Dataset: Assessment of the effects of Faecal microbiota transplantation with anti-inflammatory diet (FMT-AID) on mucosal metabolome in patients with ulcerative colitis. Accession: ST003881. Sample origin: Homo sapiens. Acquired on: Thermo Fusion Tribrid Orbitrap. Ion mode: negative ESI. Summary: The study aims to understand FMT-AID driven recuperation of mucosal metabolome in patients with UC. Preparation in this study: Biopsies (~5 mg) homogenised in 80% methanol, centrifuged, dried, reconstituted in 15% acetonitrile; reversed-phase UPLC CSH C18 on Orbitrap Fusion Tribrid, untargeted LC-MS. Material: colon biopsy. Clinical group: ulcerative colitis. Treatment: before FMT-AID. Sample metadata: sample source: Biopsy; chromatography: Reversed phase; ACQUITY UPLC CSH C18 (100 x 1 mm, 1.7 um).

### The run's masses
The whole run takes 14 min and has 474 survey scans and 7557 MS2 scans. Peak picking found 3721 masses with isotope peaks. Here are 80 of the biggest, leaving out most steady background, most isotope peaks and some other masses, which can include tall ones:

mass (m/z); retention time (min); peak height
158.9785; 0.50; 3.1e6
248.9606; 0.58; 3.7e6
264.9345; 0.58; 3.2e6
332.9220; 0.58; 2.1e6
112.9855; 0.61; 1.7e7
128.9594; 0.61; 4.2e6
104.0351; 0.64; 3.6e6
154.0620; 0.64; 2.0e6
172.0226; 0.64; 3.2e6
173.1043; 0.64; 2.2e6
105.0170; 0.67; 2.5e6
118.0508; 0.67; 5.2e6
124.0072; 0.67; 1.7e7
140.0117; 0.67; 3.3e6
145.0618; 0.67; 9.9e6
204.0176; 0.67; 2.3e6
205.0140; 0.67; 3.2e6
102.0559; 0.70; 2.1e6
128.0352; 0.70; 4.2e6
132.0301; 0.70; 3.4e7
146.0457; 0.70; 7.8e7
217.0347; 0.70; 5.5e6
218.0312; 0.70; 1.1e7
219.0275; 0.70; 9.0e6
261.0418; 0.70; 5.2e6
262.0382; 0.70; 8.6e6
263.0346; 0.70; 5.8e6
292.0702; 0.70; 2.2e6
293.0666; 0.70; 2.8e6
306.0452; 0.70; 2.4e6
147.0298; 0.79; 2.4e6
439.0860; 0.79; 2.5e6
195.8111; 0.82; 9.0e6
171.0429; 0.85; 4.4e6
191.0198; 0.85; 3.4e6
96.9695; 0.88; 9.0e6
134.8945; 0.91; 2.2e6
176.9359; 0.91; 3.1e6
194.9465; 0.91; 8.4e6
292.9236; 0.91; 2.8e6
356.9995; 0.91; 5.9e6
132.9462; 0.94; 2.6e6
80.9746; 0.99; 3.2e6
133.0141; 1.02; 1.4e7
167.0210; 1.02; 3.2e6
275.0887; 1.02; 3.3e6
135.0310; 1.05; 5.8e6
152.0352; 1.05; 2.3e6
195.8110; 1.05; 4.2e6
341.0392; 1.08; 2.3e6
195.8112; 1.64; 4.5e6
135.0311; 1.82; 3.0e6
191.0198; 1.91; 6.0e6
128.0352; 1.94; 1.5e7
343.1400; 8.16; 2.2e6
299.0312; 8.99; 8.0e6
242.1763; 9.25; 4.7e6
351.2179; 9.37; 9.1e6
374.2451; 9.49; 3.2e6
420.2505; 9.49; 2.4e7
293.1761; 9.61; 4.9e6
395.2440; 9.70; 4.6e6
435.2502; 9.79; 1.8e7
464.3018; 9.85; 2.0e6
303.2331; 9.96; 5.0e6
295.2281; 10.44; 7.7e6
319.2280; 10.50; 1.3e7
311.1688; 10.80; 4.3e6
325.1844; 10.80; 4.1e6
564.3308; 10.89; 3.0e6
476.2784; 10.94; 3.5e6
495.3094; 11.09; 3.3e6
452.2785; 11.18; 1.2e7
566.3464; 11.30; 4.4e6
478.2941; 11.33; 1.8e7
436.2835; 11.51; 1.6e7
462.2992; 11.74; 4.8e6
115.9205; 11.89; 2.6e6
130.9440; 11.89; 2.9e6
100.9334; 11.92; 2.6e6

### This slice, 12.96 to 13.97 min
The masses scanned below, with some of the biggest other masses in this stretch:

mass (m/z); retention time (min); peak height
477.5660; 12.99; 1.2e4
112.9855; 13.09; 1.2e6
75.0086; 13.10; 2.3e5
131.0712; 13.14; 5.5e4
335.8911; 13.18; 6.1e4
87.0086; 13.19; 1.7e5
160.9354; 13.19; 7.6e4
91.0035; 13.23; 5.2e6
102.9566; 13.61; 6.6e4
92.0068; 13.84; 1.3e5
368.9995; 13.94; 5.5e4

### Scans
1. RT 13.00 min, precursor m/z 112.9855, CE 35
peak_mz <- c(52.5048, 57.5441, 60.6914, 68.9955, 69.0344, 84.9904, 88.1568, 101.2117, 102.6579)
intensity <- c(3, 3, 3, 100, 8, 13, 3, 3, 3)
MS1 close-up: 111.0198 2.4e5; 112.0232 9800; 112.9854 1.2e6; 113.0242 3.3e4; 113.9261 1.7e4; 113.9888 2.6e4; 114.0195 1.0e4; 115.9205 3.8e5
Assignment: [M-H]- of C2HF3O2, probably Trifluoroacetic acid, O=C(O)C(F)(F)F. Estimated probability 0.81. Likely class: Carboxylic acids and derivatives.
Candidates for C2HF3O2 [M-H]-, with the chance of each:
  Trifluoroacetic acid, O=C(O)C(F)(F)F (81%)
  none of these (19%)
Fragment ions:
  84.9904 = CF3O- loss of CO
  68.9955 = CF3- loss of CO2

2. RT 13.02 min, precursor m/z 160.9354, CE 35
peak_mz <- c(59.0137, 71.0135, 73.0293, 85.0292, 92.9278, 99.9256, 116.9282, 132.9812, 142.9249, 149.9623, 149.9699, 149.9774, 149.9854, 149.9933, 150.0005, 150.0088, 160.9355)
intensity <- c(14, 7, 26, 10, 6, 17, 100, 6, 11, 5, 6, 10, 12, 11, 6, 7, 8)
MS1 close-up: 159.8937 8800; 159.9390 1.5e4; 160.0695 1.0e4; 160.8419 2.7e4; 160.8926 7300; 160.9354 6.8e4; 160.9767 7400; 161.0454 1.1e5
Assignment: Likely inorganic or metal-containing ion. Estimated probability 0.80. The spectrum may be mixed.

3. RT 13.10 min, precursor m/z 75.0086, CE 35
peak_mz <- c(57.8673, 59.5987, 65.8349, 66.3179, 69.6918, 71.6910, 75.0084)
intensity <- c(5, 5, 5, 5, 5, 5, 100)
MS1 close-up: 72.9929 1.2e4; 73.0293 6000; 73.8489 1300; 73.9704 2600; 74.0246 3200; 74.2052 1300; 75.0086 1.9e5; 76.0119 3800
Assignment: Composition C2H3O3-; not identified further. May be an in-source fragment.

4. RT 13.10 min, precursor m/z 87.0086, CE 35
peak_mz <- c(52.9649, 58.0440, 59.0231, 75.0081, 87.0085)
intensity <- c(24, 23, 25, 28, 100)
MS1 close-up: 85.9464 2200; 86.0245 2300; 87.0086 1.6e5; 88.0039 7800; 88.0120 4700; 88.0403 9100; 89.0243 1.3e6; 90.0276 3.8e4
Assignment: Best ion formula, uncertain: C3H3O3-.

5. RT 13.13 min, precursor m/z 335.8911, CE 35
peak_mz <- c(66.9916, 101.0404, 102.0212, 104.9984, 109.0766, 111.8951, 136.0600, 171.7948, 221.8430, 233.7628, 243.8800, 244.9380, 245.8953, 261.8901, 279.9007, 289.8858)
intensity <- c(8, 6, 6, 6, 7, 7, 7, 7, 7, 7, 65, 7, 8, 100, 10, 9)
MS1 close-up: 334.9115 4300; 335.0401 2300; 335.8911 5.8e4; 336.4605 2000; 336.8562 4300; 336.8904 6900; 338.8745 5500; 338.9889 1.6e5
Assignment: Likely inorganic or metal-containing ion. Estimated probability 0.80.

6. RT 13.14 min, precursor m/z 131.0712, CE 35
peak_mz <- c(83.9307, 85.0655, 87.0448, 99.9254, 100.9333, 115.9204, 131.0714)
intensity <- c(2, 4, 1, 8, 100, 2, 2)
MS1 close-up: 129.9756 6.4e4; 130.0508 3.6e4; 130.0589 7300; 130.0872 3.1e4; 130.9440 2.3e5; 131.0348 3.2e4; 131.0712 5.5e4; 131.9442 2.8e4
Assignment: Likely inorganic or metal-containing ion. Estimated probability 0.80. The spectrum may be mixed.

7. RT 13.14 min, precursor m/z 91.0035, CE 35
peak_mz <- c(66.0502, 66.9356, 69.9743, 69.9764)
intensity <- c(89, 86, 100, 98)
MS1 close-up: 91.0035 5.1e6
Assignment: Likely inorganic or metal-containing ion. Estimated probability 0.65.

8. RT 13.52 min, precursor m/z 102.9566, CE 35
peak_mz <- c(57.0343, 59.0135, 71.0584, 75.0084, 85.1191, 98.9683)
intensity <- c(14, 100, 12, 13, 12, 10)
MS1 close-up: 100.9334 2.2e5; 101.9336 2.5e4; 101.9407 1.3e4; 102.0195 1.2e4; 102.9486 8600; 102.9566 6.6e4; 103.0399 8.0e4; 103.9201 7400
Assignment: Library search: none. No formula scored well. The spectrum may be mixed.

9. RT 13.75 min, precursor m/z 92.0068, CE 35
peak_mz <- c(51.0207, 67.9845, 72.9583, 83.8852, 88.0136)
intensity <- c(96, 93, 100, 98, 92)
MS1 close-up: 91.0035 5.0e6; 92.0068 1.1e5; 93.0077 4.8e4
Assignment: Likely inorganic or metal-containing ion. Estimated probability 0.65.

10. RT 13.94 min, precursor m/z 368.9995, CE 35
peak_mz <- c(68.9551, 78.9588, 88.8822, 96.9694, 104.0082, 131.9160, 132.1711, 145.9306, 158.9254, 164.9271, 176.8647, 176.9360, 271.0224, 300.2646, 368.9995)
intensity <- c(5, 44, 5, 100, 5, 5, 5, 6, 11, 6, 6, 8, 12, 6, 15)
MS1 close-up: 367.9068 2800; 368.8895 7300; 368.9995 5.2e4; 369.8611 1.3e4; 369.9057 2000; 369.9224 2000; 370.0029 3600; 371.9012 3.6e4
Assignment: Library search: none. Ranked ion formulas (unconfirmed): C7H15O13P2-, score 0.83. The first would be C7H16O13P2 as [M-H]-. Under C7H15O13P2-: peaks explained: 271.0224 C7H12O9P-, 96.9694 H2O4P-, 78.9588 O3P-. Neutral losses: H3PO4 to 271.0224.

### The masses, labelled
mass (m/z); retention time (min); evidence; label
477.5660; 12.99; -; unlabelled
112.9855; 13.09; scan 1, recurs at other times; likely Trifluoroacetic acid, C2HF3O2 [M-H]-, usually a lab contaminant (perhaps background, or a peak's tail)
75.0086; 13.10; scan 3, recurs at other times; probably C2H3O3- (perhaps background, or a peak's tail)
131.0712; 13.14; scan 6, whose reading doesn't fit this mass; unlabelled
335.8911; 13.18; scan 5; probably an inorganic or metal-containing ion
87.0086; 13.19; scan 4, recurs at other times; tentatively C3H3O3- (perhaps background, or a peak's tail)
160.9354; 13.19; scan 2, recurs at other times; probably an inorganic or metal-containing ion (perhaps background, or a peak's tail)
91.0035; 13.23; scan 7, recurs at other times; probably an inorganic or metal-containing ion (perhaps background, or a peak's tail)
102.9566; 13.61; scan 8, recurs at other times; unlabelled (perhaps background, or a peak's tail)
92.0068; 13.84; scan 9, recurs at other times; probably an inorganic or metal-containing ion (perhaps background, or a peak's tail)
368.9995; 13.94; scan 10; unlabelled